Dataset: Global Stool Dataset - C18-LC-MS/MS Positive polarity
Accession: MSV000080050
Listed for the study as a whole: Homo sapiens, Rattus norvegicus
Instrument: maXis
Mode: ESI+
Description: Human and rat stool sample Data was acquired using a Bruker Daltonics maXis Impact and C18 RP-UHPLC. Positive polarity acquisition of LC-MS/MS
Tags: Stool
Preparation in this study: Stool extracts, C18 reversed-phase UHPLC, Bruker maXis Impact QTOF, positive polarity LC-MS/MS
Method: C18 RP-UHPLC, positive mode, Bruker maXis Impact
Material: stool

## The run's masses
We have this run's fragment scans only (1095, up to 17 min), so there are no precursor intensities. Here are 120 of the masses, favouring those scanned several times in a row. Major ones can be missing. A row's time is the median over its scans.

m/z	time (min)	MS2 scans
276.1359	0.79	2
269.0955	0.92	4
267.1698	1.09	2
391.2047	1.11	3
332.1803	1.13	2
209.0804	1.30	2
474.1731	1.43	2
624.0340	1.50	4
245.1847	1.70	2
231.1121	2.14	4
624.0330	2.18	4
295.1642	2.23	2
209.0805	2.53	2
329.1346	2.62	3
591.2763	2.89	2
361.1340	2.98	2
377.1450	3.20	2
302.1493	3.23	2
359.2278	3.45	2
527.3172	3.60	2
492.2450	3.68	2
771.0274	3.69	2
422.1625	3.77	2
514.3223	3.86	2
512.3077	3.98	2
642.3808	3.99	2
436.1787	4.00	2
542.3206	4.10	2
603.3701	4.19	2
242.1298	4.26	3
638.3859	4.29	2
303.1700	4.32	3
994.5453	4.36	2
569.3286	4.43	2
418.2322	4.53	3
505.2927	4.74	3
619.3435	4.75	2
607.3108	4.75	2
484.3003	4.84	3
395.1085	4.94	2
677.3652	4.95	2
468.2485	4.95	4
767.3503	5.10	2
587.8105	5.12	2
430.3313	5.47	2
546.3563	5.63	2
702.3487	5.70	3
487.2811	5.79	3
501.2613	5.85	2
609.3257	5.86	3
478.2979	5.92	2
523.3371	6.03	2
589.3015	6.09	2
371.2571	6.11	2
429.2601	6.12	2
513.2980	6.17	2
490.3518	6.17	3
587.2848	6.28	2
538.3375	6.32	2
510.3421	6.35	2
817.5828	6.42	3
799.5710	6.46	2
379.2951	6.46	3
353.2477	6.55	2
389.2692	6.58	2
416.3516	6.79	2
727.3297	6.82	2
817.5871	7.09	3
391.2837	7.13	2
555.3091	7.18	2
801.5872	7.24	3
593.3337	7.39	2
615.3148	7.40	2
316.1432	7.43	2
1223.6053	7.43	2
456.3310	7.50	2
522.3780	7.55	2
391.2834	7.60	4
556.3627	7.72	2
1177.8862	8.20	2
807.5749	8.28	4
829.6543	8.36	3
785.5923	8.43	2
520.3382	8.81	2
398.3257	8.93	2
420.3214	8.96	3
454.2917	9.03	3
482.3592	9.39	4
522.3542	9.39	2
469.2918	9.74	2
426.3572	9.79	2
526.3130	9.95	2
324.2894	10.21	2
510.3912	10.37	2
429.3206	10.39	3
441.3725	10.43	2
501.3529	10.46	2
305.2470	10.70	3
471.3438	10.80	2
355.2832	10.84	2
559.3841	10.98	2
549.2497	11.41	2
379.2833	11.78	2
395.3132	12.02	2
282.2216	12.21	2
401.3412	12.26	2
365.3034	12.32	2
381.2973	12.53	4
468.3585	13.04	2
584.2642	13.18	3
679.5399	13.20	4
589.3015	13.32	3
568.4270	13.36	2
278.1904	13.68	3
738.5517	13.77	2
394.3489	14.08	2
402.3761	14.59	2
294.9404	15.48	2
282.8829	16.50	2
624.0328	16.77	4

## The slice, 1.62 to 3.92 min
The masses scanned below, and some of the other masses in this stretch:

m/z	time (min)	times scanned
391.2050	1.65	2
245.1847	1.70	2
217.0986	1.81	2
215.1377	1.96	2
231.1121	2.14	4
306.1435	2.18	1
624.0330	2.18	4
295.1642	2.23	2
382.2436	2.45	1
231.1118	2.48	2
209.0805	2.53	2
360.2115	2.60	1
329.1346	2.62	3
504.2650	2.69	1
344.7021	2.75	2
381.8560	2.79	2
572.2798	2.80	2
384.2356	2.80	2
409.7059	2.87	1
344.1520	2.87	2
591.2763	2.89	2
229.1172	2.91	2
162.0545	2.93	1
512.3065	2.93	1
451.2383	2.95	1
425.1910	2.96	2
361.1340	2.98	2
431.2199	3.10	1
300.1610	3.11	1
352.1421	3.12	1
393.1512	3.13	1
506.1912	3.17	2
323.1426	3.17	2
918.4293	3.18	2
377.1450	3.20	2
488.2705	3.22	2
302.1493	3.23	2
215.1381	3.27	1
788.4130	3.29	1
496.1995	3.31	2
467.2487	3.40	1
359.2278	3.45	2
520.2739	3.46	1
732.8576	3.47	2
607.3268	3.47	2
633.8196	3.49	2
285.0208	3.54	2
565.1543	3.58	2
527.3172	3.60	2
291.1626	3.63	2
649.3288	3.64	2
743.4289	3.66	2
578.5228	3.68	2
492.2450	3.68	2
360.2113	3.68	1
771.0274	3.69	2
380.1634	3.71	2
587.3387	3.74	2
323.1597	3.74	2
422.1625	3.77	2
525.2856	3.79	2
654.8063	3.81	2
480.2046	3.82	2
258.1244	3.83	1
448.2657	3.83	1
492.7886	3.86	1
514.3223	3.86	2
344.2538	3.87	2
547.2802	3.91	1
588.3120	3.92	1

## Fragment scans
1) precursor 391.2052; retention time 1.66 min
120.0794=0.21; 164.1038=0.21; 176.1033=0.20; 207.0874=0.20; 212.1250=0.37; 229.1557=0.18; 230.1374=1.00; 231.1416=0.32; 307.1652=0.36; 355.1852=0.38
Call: Likely formula C17H30N2O8 ([M+H]+, ion C17H31N2O8+). This scan alone may not settle the call. Estimated probability 0.83.
Chance of each structure for C17H30N2O8 [M+H]+:
CC(C)CC(NCC(=O)C(O)C(O)C(O)CO)C(=O)N1CCCC1C(=O)O (in silico): 0.14
not listed: 0.86
Assigned peaks:
355.1852 C17H27N2O6+ loss of 2 H2O
307.1652 C16H23N2O4+
230.1374 C11H20NO4+
207.0874 C11H13NO3+•
120.0794 C8H10N+

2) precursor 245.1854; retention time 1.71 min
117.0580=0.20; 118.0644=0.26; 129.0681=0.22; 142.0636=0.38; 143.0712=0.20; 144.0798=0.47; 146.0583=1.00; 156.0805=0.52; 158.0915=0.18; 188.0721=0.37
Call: No confident match or formula.

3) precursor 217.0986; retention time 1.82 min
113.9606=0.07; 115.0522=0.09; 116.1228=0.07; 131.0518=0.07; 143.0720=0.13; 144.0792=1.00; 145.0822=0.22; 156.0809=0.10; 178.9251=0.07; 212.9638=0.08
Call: By mass alone: 156.0809 C11H10N+.

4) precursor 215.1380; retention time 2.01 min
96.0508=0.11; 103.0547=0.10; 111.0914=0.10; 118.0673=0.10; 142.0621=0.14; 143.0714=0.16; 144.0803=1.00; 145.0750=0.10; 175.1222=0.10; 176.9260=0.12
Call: Tentative composition C10H19N2O3+. This scan alone may not settle the call. Estimated probability 0.76.
Assigned peaks:
145.0750 C9H9N2+
144.0803 C10H10N+
143.0714 C10H9N+•
111.0914 C6H11N2+
103.0547 C8H7+

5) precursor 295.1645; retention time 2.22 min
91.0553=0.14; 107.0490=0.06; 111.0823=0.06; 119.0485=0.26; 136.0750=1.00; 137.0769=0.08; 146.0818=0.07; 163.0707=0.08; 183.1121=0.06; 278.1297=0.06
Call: Tentatively H-Tyr-Leu-OH, CC(C)CC(NC(=O)C(N)Cc1ccc(O)cc1)C(=O)O or a related isomer (C15H22N2O4, [M+H]+). Estimated probability 0.52. Likely class: Carboxylic acids and derivatives.
Assigned peaks:
183.1121 C9H15N2O2+
163.0707 C5H11N2O4+
136.0750 C8H10NO+
119.0485 C8H7O+
107.0490 C7H7O+

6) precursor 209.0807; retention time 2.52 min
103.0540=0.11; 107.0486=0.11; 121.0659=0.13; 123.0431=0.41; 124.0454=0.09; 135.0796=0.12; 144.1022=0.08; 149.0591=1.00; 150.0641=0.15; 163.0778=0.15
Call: Likely formula C11H12O4 ([M+H]+, ion C11H13O4+). Estimated probability 0.78.
Chance of each structure for C11H12O4 [M+H]+:
5-(3,4-Dihydroxybenzyl)-4,5-dihydrofuran-2(3H)-one, O=C1CCC(Cc2ccc(O)c(O)c2)O1: 0.13
not listed: 0.87
Assigned peaks:
149.0591 C9H9O2+ loss of C2H4O2
135.0796 C9H11O+ loss of C2H2O3
123.0431 C7H7O2+ loss of C4H6O2
107.0486 C7H7O+
103.0540 C8H7+

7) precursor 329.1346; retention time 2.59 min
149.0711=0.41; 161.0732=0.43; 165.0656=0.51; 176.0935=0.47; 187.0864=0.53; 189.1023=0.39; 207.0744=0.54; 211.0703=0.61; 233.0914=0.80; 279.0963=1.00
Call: Reads as calcium adduct ion (CaC10H27NO8+). Estimated probability 0.52.

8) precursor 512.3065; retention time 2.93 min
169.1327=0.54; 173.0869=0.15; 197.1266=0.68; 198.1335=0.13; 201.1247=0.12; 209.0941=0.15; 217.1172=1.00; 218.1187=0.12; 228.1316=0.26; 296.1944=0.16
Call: Likely formula C24H41N5O7 ([M+H]+, ion C24H42N5O7+). This scan alone may not settle the call. Estimated probability 0.88.
Assigned peaks:
296.1944 C15H26N3O3+
217.1172 C9H17N2O4+
201.1247 C12H15N3+•
198.1335 C8H16N5O+
169.1327 C9H17N2O+

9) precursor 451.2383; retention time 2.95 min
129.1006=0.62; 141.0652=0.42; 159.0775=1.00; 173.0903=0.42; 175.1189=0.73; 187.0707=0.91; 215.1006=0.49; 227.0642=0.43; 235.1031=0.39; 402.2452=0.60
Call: By mass alone: 141.0652 C6H9N2O2+.

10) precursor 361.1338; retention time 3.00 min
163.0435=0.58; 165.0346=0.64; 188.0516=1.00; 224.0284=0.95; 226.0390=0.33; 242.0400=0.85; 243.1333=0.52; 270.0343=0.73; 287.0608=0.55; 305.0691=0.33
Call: Losses from the precursor: C4H8 to 305.0691.

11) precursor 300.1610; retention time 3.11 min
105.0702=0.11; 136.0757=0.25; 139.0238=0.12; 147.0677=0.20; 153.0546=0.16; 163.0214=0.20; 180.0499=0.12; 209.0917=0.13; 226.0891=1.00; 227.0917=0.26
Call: By mass alone: 153.0546 C8H9O3+, 136.0757 C8H10NO+, 105.0702 C8H9+. Tentative formulas, best first: C15H26NO3S+ 0.10.

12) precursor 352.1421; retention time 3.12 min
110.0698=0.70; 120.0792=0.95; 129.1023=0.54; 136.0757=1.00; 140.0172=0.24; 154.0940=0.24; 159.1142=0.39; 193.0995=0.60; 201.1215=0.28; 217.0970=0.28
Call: Tentative composition C14H26NO7S+. This scan alone may not settle the call.

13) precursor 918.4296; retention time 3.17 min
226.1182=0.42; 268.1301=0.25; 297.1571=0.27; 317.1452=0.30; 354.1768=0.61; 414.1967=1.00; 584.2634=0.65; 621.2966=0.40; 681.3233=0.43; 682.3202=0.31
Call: Not annotated.

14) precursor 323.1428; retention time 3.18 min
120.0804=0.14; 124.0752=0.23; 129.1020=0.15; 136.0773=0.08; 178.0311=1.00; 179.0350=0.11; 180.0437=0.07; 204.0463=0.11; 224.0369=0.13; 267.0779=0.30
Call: Likely formula C16H22N2O3S ([M+H]+, ion C16H23N2O3S+). Estimated probability 0.76.
Assigned peaks:
267.0779 C12H15N2O3S+ loss of C4H8
224.0369 C10H10NO3S+ loss of C6H13N
204.0463 C11H10NOS+
178.0311 C9H8NOS+
129.1020 C6H13N2O+
124.0752 C7H10NO+
120.0804 C8H10N+

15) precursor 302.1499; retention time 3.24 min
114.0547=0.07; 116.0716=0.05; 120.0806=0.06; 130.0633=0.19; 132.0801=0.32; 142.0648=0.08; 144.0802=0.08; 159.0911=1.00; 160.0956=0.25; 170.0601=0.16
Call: Likely trp-pro, NC(Cc1c[nH]c2ccccc12)C(=O)N1CCCC1C(=O)O or a close isomer (C16H19N3O3, [M+H]+). Estimated probability 0.81.
Assigned peaks:
170.0601 C11H8NO+
159.0911 C10H11N2+
144.0802 C10H10N+
142.0648 C10H8N+
132.0801 C9H10N+
120.0806 C8H10N+
114.0547 C5H8NO2+

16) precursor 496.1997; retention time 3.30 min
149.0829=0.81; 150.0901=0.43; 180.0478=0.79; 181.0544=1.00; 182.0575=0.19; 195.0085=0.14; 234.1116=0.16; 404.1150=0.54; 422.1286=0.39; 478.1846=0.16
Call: Not annotated.

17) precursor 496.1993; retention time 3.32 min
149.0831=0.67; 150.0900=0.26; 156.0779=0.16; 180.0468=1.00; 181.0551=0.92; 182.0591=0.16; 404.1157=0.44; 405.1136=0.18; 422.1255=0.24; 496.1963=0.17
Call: Unassigned.

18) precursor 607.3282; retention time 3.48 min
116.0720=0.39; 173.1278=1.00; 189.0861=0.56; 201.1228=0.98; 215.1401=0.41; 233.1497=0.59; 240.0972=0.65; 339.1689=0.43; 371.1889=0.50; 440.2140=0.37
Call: Likely formula C25H46N6O11 ([M+H]+, ion C25H47N6O11+). This scan alone may not settle the call. Estimated probability 0.92.
Assigned peaks:
240.0972 C10H14N3O4+
215.1401 C13H17N3+•
201.1228 C9H17N2O3+
189.0861 C7H13N2O4+
173.1278 C8H17N2O2+

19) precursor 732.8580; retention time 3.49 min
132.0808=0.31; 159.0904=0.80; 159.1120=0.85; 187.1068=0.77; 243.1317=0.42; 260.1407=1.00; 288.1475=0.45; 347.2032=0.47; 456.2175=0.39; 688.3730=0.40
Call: By mass alone: 159.0904 C10H11N2+, 132.0808 C9H10N+.

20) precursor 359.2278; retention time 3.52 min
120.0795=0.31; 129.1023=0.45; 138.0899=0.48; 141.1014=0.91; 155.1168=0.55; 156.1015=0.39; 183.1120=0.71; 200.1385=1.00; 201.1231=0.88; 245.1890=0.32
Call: Tentatively Asn-Ile-Leu, CCC(C)C(NC(=O)C(N)CC(N)=O)C(=O)NC(CC(C)C)C(=O)O or a related isomer (C16H30N4O5, [M+H]+). This scan alone may not settle the call. Estimated probability 0.51.
Assigned peaks:
245.1890 C15H23N3+•
201.1231 C9H17N2O3+
200.1385 C9H18N3O2+
183.1120 C9H15N2O2+
156.1015 C8H14NO2+
155.1168 C8H15N2O+
141.1014 C7H13N2O+
129.1023 C6H13N2O+
120.0795 C8H10N+

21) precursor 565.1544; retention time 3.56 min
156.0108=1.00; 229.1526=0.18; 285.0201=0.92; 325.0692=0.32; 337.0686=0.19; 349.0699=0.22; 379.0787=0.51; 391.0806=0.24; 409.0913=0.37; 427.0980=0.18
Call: No confident match or formula.

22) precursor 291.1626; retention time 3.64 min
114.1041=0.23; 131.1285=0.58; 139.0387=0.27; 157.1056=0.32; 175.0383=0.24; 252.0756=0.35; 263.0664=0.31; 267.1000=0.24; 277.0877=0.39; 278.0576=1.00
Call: By mass alone: 131.1285 C5H15N4+.

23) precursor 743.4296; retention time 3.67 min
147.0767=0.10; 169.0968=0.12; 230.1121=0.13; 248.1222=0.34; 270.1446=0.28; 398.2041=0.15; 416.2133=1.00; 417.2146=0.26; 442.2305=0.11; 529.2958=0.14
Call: Likely formula C33H58N8O11 ([M+H]+, ion C33H59N8O11+). Estimated probability 0.81.
Assigned peaks:
442.2305 C19H32N5O7+
248.1222 C9H18N3O5+
230.1121 C9H16N3O4+
169.0968 C8H13N2O2+
147.0767 C5H11N2O3+

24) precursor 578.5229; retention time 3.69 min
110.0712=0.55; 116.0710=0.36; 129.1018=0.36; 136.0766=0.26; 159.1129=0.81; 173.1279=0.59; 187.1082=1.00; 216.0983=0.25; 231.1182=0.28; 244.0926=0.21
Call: By mass alone: 116.0710 C5H10NO2+.

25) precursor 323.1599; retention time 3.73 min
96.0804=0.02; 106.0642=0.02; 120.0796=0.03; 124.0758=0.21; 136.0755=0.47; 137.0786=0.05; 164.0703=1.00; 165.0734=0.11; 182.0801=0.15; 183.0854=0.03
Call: Tentative composition C16H23N2O5+. Estimated probability 0.51.
Assigned peaks:
182.0801 C9H12NO3+
164.0703 C9H10NO2+
136.0755 C8H10NO+
124.0758 C7H10NO+

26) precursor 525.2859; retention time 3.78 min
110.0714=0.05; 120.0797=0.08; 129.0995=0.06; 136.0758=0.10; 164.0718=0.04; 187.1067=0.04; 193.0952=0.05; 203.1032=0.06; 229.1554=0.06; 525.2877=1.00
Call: By mass alone: 136.0758 C8H10NO+, 120.0797 C8H10N+.

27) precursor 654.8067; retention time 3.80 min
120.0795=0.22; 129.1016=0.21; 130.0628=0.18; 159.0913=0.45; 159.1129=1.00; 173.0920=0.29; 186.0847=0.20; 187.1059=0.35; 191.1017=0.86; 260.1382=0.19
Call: By mass alone: 159.0913 C10H11N2+.

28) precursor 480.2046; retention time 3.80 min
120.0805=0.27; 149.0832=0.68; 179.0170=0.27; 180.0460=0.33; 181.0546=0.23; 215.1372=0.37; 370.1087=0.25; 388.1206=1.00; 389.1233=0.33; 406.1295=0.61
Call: By mass alone: 120.0805 C8H10N+.

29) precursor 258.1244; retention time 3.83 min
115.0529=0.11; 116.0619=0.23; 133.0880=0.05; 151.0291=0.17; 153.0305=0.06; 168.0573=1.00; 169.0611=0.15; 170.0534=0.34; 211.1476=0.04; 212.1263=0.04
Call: Likely formula C13H20ClNO2 ([M+H]+, ion C13H21ClNO2+). Estimated probability 0.90.
Chance of each structure for C13H20ClNO2 [M+H]+:
CC(NC(C)(C)CO)C(O)c1cccc(Cl)c1: 0.39
not listed: 0.61
Assigned peaks:
168.0573 C9H11ClN+ loss of C4H10O2
116.0619 C9H8+•
115.0529 C9H7+

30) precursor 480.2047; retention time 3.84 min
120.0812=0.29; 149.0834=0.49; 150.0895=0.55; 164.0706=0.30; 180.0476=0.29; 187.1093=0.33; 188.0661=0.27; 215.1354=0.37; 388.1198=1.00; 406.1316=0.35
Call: By mass alone: 120.0812 C8H10N+.

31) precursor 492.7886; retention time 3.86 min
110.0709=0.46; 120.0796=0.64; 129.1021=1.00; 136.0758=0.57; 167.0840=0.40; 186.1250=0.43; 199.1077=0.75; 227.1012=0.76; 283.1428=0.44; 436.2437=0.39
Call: By mass alone: 136.0758 C8H10NO+, 129.1021 C6H13N2O+, 120.0796 C8H10N+.

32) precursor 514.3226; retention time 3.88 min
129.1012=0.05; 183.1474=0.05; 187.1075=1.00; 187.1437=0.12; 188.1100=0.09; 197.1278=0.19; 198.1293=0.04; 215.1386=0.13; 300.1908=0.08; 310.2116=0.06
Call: Likely formula C24H43N5O7 ([M+H]+, ion C24H44N5O7+). Estimated probability 0.76.
Assigned peaks:
310.2116 C16H28N3O3+
300.1908 C14H26N3O4+
215.1386 C10H19N2O3+
197.1278 C10H17N2O2+
187.1437 C9H19N2O2+
187.1075 C8H15N2O3+
129.1012 C6H13N2O+

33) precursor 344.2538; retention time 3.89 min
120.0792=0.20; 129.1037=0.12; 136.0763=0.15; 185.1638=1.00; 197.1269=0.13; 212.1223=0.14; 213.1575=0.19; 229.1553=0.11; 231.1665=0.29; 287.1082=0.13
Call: Tentative composition C17H34N3O4+.

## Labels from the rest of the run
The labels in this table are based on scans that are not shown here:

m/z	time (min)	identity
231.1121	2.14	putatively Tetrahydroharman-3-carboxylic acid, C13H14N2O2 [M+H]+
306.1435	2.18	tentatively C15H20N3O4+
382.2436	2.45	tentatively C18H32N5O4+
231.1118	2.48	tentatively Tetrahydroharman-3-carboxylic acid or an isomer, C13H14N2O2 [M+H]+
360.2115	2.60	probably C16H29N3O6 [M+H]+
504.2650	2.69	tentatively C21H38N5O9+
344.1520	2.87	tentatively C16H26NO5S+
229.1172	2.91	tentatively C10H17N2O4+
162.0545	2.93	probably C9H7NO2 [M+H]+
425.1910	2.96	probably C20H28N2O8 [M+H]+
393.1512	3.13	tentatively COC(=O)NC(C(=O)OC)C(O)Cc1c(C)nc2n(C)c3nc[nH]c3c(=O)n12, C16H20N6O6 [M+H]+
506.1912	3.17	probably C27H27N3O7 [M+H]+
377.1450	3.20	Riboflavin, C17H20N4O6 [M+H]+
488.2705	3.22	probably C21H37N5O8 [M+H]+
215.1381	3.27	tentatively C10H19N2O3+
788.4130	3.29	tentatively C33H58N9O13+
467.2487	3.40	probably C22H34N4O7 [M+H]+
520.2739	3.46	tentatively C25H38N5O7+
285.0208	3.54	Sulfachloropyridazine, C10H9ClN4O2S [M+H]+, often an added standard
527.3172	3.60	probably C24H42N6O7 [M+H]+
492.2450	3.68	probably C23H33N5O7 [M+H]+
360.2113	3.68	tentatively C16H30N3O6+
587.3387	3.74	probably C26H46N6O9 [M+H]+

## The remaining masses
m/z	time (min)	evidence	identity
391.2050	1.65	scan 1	probably C17H30N2O8 [M+H]+
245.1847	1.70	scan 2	unknown
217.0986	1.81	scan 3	unknown
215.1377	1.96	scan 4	tentatively C10H19N2O3+
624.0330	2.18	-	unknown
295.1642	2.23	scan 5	tentatively H-Tyr-Leu-OH or an isomer, C15H22N2O4 [M+H]+
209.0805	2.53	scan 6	probably C11H12O4 [M+H]+
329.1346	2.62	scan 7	probably a calcium adduct ion
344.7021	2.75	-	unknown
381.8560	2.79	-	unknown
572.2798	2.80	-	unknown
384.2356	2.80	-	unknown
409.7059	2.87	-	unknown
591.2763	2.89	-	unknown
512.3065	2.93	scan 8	probably C24H41N5O7 [M+H]+
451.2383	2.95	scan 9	unknown
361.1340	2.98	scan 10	unknown
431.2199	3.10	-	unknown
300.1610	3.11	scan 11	unknown
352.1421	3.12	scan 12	tentatively C14H26NO7S+
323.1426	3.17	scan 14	probably C16H22N2O3S [M+H]+
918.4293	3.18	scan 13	unknown
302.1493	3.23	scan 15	likely trp-pro or an isomer, C16H19N3O3 [M+H]+
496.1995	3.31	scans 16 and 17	unknown
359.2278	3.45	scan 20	tentatively Asn-Ile-Leu or an isomer, C16H30N4O5 [M+H]+
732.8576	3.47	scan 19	unknown
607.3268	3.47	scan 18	probably C25H46N6O11 [M+H]+
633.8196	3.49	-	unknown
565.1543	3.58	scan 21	unknown
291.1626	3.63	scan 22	unknown
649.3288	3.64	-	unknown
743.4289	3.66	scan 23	probably C33H58N8O11 [M+H]+
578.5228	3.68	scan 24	unknown
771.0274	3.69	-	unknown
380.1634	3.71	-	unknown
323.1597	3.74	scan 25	tentatively C16H23N2O5+
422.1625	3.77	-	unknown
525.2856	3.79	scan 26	unknown
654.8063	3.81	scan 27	unknown
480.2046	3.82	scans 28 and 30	unknown
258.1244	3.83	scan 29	probably C13H20ClNO2 [M+H]+
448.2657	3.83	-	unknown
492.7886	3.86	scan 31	unknown
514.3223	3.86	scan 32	probably C24H43N5O7 [M+H]+
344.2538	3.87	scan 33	tentatively C17H34N3O4+
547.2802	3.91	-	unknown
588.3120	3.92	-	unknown